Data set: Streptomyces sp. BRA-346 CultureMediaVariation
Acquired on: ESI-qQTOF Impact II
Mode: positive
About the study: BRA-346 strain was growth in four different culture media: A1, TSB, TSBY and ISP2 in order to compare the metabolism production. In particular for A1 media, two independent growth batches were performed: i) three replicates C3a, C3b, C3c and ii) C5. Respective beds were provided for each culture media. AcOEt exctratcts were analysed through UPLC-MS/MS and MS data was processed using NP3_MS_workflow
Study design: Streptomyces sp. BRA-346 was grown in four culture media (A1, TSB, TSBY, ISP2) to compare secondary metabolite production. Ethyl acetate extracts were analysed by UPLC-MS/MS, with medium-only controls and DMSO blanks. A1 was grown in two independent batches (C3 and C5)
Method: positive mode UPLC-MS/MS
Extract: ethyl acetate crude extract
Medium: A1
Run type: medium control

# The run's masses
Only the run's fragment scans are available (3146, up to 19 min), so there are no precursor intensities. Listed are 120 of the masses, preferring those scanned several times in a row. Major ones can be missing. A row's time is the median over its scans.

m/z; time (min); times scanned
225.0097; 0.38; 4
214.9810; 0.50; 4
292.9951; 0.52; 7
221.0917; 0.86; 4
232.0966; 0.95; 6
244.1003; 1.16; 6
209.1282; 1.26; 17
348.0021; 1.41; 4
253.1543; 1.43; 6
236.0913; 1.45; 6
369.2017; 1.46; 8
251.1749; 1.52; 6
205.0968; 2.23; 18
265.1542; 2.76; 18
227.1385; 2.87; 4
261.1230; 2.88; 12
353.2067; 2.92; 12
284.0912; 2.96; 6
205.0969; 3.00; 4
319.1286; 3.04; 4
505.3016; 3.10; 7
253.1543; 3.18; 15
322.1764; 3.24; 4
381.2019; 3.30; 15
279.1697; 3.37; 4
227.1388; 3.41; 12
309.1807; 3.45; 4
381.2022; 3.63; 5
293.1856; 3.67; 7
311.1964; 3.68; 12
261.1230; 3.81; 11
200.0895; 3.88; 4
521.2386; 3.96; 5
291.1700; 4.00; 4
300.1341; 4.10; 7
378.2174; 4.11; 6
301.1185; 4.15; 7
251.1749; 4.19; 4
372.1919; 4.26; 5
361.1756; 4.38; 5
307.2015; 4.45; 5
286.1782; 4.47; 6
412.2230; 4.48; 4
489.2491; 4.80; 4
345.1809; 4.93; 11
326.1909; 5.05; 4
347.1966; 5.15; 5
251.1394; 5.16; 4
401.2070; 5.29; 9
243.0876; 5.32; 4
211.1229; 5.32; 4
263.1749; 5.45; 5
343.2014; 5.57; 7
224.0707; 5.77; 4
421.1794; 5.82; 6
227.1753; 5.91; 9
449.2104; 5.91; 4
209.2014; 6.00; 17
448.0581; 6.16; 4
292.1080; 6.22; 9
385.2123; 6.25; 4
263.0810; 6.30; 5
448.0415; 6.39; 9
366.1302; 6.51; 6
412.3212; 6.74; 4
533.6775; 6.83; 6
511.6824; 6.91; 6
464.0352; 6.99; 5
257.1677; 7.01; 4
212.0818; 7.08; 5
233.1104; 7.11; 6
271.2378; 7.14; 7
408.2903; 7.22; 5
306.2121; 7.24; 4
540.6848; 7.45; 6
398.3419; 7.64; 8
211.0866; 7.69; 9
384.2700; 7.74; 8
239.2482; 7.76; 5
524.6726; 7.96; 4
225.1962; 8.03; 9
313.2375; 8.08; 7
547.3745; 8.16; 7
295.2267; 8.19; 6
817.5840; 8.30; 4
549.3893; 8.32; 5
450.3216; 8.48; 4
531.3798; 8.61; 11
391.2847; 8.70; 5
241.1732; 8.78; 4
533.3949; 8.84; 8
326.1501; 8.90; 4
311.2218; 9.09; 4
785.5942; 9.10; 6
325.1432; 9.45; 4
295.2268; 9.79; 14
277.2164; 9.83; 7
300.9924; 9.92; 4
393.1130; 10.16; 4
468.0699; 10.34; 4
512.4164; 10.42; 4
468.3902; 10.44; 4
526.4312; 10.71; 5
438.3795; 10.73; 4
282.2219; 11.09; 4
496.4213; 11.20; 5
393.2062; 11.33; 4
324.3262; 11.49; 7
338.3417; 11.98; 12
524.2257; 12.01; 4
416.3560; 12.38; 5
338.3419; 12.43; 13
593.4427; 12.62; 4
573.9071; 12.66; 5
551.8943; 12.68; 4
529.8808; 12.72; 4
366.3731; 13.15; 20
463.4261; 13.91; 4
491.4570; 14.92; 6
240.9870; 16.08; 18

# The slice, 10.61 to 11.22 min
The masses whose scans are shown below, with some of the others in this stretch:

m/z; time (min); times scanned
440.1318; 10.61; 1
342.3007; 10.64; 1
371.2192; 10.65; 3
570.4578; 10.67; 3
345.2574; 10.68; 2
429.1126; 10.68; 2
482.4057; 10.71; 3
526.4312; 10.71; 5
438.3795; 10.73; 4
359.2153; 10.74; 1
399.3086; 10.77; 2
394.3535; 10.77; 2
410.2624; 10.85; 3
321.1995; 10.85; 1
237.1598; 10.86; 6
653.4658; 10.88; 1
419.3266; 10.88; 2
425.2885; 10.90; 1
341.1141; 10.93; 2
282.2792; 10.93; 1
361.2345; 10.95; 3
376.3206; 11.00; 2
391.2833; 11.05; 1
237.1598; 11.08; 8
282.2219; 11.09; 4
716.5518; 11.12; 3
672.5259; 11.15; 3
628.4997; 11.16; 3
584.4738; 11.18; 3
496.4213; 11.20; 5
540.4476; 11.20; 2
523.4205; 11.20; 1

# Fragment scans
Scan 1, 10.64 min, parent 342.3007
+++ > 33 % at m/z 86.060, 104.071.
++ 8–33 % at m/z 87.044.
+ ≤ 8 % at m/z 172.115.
Peaks explained: 104.071 C4H10NO2+, 87.044 C4H7O2+, 86.060 C4H8NO+. [M+H]+ of C20H39NO3; a weak lead is GABA-C16:0, CCCCCCCCCCCCCCCC(=O)NCCCC(=O)O or something close to it.

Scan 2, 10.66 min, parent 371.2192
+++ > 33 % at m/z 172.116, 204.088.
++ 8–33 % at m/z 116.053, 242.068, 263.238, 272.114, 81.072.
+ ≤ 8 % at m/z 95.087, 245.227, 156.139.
By mass alone: 156.139 C9H18NO+. Formula candidates: C19H35N2OS2+, score 0.30. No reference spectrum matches.

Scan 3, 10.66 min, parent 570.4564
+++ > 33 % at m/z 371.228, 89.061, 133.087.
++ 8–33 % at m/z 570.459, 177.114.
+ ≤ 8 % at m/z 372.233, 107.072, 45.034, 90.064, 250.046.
Likely formula C29H60O9 ([M+NH4]+, ion C29H64NO9+).
Candidates for C29H60O9 [M+NH4]+, with the chance of each: CCCCCCCCCCCC(C)OCCOCCOCCOCCOCCOCCOCCOCCO (26%) | CCCCCCCCCCCCCOCCOCCOCCOCCOCCOCCOCCOCCO (14%) | CCCCCCCCCCC(CC)OCCOCCOCCOCCOCCOCCOCCOCCO (in silico) (4%) | CCCCCCC(CCCCCC)OCCOCCOCCOCCOCCOCCOCCOCCO (in silico) (3%) | something else (53%)

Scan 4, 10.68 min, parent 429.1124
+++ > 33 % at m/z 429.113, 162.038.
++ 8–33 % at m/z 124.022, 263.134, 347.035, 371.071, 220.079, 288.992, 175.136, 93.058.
Formula candidates: C21H21N2O6S+, score 0.09. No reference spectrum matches.

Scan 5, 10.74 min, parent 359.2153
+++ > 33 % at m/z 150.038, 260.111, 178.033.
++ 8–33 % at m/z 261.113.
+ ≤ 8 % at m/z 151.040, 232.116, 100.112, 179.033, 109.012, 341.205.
Tentative composition C21H31N2OS+.

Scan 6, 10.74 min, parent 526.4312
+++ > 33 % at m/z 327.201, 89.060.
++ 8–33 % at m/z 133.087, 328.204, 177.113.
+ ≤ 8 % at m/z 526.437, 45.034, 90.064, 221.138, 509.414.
Likely formula C27H56O8 ([M+NH4]+, ion C27H60NO8+).
Candidates for C27H56O8 [M+NH4]+, with the chance of each: CCCCCCCCCCCCCOCCOCCOCCOCCOCCOCCOCCO (18%) | CCCCCCCCCCCC(C)OCCOCCOCCOCCOCCOCCOCCO (in silico) (6%) | something else (76%)

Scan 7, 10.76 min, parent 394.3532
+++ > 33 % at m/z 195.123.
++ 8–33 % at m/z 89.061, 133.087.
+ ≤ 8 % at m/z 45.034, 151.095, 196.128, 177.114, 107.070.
Likely formula C21H44O5 ([M+NH4]+, ion C21H48NO5+).
Candidates for C21H44O5 [M+NH4]+, with the chance of each: 2-[2-[2-(2-tridecoxyethoxy)ethoxy]ethoxy]ethanol, CCCCCCCCCCCCCOCCOCCOCCOCCO (13%) | 2-[2-[2-(2-tridecan-7-yloxyethoxy)ethoxy]ethoxy]ethanol, CCCCCCC(CCCCCC)OCCOCCOCCOCCO (6%) | CCCCCCCCCCCC(C)OCCOCCOCCOCCO (in silico) (4%) | something else (77%)

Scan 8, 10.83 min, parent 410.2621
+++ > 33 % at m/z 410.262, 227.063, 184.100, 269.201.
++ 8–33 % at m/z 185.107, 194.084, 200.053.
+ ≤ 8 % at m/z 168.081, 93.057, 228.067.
Tentative composition C25H36N3S+.

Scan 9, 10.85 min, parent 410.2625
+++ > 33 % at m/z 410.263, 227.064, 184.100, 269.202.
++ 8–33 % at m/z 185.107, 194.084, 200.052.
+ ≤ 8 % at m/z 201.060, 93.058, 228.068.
Assigned product ions: 269.202 C18H25N2+, 227.064 C13H11N2S+. Tentative composition C25H36N3S+.

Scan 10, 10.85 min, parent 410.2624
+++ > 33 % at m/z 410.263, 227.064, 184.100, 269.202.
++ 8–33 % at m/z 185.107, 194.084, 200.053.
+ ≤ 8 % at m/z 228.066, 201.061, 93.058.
Assigned ions: 269.202 C18H25N2+, 227.064 C13H11N2S+, 200.053 C12H10NS+, 185.107 C12H13N2+. Tentative composition C25H36N3S+.

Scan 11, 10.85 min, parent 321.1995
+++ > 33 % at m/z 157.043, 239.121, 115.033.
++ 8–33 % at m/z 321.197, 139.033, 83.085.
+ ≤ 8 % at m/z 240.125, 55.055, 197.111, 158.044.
Likely formula C18H28N2OS ([M+H]+, ion C18H29N2OS+).

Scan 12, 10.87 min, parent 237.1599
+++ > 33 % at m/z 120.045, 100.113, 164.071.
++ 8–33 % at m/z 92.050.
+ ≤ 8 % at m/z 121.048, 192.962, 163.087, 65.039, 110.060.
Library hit: Procaine; C13H20N2O2; [M+H]+; CCN(CC)CCOC(=O)c1ccc(N)cc1. Regioisomers cannot be ruled out by MS2.

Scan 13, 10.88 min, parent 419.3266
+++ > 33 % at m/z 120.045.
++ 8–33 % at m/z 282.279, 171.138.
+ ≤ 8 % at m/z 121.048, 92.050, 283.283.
Likely formula C25H42N2O3 ([M+H]+, ion C25H43N2O3+).

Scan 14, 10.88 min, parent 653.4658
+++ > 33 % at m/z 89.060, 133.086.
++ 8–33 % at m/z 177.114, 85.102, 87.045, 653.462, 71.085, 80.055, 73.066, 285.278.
By mass alone: 89.060 C4H9O2+, 87.045 C4H7O2+, 73.066 C4H9O+, 71.085 C5H11+. Commonly read as 89.060 (polyethylene glycol unit), though other structures fit. No confident formula. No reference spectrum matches.

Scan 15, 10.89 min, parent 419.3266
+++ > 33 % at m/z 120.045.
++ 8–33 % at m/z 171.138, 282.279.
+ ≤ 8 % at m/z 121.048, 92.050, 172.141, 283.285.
Assigned ions: 282.279 C18H36NO+, 171.138 C10H19O2+, 120.045 C7H6NO+. Likely formula C25H42N2O3 ([M+H]+, ion C25H43N2O3+).

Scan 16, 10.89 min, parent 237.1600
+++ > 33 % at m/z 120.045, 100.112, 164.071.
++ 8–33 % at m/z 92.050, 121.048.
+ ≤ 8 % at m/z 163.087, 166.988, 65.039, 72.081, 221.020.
Neutral losses: C4H11N (diethylamine) to 164.071. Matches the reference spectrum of Procaine. Formula C13H20N2O2, ion [M+H]+, structure CCN(CC)CCOC(=O)c1ccc(N)cc1. Regioisomers cannot be ruled out by MS2.

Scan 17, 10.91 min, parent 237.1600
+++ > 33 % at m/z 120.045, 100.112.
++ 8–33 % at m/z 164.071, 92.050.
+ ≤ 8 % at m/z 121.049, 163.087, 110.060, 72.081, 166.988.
Neutral losses: C4H11N (diethylamine) to 164.071. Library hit: Procaine; C13H20N2O2; [M+H]+; CCN(CC)CCOC(=O)c1ccc(N)cc1.

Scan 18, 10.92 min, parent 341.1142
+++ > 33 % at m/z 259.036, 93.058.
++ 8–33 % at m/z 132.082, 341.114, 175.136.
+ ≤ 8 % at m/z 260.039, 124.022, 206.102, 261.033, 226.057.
Likely formula C19H20N2S2 ([M+H]+, ion C19H21N2S2+).
Candidates for C19H20N2S2 [M+H]+, with the chance of each: c1ccc2sc(Sc3ccc(NC4CCCCC4)cc3)nc2c1 (in silico) (20%) | N-(1,3-benzothiazol-2-ylsulfanyl)-N-cyclohexylaniline, c1ccc(N(Sc2nc3ccccc3s2)C2CCCCC2)cc1 (5%) | something else (75%)

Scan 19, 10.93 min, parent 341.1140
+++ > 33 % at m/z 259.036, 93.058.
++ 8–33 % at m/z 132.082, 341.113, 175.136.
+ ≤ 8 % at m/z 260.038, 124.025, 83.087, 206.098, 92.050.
Likely formula C19H20N2S2 ([M+H]+, ion C19H21N2S2+).
Candidates for C19H20N2S2 [M+H]+, with the chance of each: c1ccc2sc(Sc3ccc(NC4CCCCC4)cc3)nc2c1 (in silico) (20%) | N-(1,3-benzothiazol-2-ylsulfanyl)-N-cyclohexylaniline, c1ccc(N(Sc2nc3ccccc3s2)C2CCCCC2)cc1 (5%) | something else (75%)

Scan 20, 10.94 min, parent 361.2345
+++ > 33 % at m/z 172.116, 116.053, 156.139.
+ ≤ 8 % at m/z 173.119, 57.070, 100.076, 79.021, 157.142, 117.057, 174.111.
Tentative composition C18H37N2OS2+.
Candidates for C18H36N2OS2 [M+H]+, with the chance of each: CCCCN(CCCC)C(=S)OC(=S)N(CCCC)CCCC (in silico) (14%) | something else (86%)

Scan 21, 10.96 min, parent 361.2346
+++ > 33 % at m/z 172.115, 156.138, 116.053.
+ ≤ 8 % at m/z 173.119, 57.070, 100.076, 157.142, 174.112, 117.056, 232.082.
Tentative composition C18H37N2OS2+.
Candidates for C18H36N2OS2 [M+H]+, with the chance of each: CCCCN(CCCC)C(=S)OC(=S)N(CCCC)CCCC (in silico) (14%) | something else (86%)

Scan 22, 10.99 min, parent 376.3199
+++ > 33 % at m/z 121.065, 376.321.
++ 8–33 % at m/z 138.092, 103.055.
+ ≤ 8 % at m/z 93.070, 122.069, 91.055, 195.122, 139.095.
[M+H]+ of C24H41NO2; probably N-[2-(4-hydroxyphenyl)ethyl]hexadecanamide, CCCCCCCCCCCCCCCC(=O)NCCc1ccc(O)cc1 or a near isomer.
Candidates for C24H41NO2 [M+H]+, with the chance of each: N-[2-(4-hydroxyphenyl)ethyl]hexadecanamide, CCCCCCCCCCCCCCCC(=O)NCCc1ccc(O)cc1 (48%) | something else (52%)

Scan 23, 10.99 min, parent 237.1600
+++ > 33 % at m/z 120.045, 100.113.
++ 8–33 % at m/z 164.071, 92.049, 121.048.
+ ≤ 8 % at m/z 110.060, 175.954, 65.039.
Procaine, C13H20N2O2, [M+H]+, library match (level 2). SMILES CCN(CC)CCOC(=O)c1ccc(N)cc1

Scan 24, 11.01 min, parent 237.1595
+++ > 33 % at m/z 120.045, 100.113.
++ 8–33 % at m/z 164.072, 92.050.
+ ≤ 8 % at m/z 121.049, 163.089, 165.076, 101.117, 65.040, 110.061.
Fragments: 164.072 C9H10NO2+, 120.045 C7H6NO+, 100.113 C6H14N+, 92.050 C6H6N+. Putatively Procaine (C13H20N2O2, [M+H]+): c1(N)ccc(C(=O)OCCN(CC)CC)cc1

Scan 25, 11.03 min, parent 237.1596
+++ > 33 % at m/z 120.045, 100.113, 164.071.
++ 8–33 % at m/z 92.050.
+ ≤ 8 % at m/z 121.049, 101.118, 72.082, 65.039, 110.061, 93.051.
Neutral formula C13H20N2O2 ([M+H]+); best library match Procaine, SMILES CCN(CC)CCOC(=O)c1ccc(N)cc1.

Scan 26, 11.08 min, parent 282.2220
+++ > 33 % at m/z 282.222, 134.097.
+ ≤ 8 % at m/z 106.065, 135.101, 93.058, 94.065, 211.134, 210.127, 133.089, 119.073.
Assigned ions: 134.097 C9H12N+, 106.065 C7H8N+, 94.065 C6H8N+. [M+H]+ of C20H27N; best candidate, uncertain: N-phenyl-4-(2,4,4-trimethylpentan-2-yl)aniline, CC(C)(C)CC(C)(C)c1ccc(Nc2ccccc2)cc1. Likely class: Benzene and substituted derivatives.
Candidates for C20H27N [M+H]+, with the chance of each: N-phenyl-4-(2,4,4-trimethylpentan-2-yl)aniline, CC(C)(C)CC(C)(C)c1ccc(Nc2ccccc2)cc1 (57%) | DBDPA, CC(C)(C)c1ccc(Nc2ccc(C(C)(C)C)cc2)cc1 (10%) | 4-(2-methylheptan-2-yl)-N-phenylaniline, CCCCCC(C)(C)c1ccc(Nc2ccccc2)cc1 (6%) | something else (27%)

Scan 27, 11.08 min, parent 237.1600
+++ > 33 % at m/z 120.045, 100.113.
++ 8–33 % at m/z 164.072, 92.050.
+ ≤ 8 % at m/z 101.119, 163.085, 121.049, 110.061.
Putatively Procaine (C13H20N2O2, [M+H]+): CCN(CC)CCOC(=O)c1ccc(N)cc1

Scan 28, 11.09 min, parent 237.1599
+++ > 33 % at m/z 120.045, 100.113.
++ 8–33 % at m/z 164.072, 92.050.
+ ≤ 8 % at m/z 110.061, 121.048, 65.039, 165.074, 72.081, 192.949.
Fragments: 120.045 C7H6NO+, 100.113 C6H14N+. Procaine, C13H20N2O2, [M+H]+, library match (level 2). SMILES CCN(CC)CCOC(=O)c1ccc(N)cc1

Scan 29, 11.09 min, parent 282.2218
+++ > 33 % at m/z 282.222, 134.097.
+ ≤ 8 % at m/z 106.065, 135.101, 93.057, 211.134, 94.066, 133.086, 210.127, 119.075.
[M+H]+ of C20H27N; best candidate, uncertain: N-phenyl-4-(2,4,4-trimethylpentan-2-yl)aniline, CC(C)(C)CC(C)(C)c1ccc(Nc2ccccc2)cc1. Likely class: Benzene and substituted derivatives.
Candidates for C20H27N [M+H]+, with the chance of each: N-phenyl-4-(2,4,4-trimethylpentan-2-yl)aniline, CC(C)(C)CC(C)(C)c1ccc(Nc2ccccc2)cc1 (57%) | DBDPA, CC(C)(C)c1ccc(Nc2ccc(C(C)(C)C)cc2)cc1 (10%) | 4-(2-methylheptan-2-yl)-N-phenylaniline, CCCCCC(C)(C)c1ccc(Nc2ccccc2)cc1 (6%) | something else (27%)

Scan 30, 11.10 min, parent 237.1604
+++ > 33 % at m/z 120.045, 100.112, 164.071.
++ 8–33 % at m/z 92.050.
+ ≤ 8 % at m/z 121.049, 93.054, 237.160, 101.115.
The precursor loses C4H11N (diethylamine) to 164.071. Putatively Procaine (C13H20N2O2, [M+H]+): c1(C(=O)OCCN(CC)CC)ccc(N)cc1

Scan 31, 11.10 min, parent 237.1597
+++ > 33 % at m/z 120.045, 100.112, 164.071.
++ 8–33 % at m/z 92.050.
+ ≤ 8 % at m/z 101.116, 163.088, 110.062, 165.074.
[M+H]+ of C13H20N2O2, probably Procaine, CCN(CC)CCOC(=O)c1ccc(N)cc1. Likely class: Benzene and substituted derivatives.
Candidates for C13H20N2O2 [M+H]+, with the chance of each: Procaine, CCN(CC)CCOC(=O)c1ccc(N)cc1 (89%) | Metabutethamine, CC(C)CNCCOC(=O)c1cccc(N)c1 (4%) | something else (7%)

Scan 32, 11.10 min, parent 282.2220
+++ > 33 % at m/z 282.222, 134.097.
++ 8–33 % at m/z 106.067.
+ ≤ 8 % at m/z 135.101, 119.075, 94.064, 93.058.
Tentative composition C20H28N+. The call may need more than this one scan.
Candidates for C20H27N [M+H]+, with the chance of each: DBDPA, CC(C)(C)c1ccc(Nc2ccc(C(C)(C)C)cc2)cc1 (24%) | N-phenyl-4-(2,4,4-trimethylpentan-2-yl)aniline, CC(C)(C)CC(C)(C)c1ccc(Nc2ccccc2)cc1 (10%) | CC(C)(C)c1ccc(CC(C)(C)c2ccc(N)cc2)cc1 (in silico) (3%) | something else (63%)

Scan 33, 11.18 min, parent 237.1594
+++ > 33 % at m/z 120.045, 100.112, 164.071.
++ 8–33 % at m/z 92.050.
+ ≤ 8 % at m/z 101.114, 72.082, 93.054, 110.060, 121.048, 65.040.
C13H20N2O2, seen as [M+H]+. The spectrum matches Procaine, CCN(CC)CCOC(=O)c1ccc(N)cc1 (MSI level 2).

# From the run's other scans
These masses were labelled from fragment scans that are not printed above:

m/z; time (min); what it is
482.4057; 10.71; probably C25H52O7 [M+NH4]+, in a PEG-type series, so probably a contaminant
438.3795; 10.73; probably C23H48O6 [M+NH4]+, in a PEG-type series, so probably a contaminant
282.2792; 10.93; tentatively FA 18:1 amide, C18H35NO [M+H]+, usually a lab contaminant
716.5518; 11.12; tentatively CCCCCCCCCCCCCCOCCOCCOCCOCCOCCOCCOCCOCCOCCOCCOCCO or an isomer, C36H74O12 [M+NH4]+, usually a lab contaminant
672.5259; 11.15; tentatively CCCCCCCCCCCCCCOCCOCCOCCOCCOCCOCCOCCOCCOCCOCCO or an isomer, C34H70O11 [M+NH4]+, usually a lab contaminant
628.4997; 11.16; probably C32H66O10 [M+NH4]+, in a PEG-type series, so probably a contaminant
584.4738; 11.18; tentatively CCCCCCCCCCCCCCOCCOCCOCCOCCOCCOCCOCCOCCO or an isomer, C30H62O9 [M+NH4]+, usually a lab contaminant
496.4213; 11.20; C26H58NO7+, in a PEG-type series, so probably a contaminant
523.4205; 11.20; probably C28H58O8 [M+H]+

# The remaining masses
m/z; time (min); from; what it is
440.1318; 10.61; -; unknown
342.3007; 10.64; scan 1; tentatively GABA-C16:0 or an isomer, C20H39NO3 [M+H]+
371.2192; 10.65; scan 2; unknown
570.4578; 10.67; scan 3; probably C29H60O9 [M+NH4]+, in a PEG-type series, so probably a contaminant
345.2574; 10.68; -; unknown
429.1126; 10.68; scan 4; unknown
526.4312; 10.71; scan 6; probably C27H56O8 [M+NH4]+, in a PEG-type series, so probably a contaminant
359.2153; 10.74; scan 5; tentatively C21H31N2OS+
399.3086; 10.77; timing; probably [M+Na]+ of the molecule that gives 394.3535 (C21H44O5), in a PEG-type series, so probably a contaminant
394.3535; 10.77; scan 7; probably C21H44O5 [M+NH4]+, in a PEG-type series, so probably a contaminant
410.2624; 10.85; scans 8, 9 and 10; tentatively C25H36N3S+
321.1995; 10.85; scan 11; probably C18H28N2OS [M+H]+
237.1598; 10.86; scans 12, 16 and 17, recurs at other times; putatively Procaine, C13H20N2O2 [M+H]+ (perhaps background, or a peak's tail)
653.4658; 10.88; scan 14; unknown
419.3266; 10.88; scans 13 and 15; probably C25H42N2O3 [M+H]+
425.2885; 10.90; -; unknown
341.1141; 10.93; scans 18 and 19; probably C19H20N2S2 [M+H]+
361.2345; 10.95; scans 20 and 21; tentatively C18H37N2OS2+
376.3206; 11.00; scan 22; likely N-[2-(4-hydroxyphenyl)ethyl]hexadecanamide or an isomer, C24H41NO2 [M+H]+
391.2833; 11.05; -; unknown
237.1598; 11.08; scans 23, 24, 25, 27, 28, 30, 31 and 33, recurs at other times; putatively Procaine, C13H20N2O2 [M+H]+ (perhaps background, or a peak's tail)
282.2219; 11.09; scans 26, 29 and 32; tentatively N-phenyl-4-(2,4,4-trimethylpentan-2-yl)aniline, C20H27N [M+H]+, usually a lab contaminant
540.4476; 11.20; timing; probably [M+NH4]+ of the molecule that gives 523.4205 (C28H58O8)

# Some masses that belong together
- At 10.77 min, 2 masses probably come from one molecule, C21H44O5, in a PEG-type series, so probably a contaminant: 394.3535 [M+NH4]+ and 399.3086 [M+Na]+.
- At 11.20 min, 2 masses probably come from one molecule, C28H58O8: 523.4205 [M+H]+ and 540.4476 [M+NH4]+.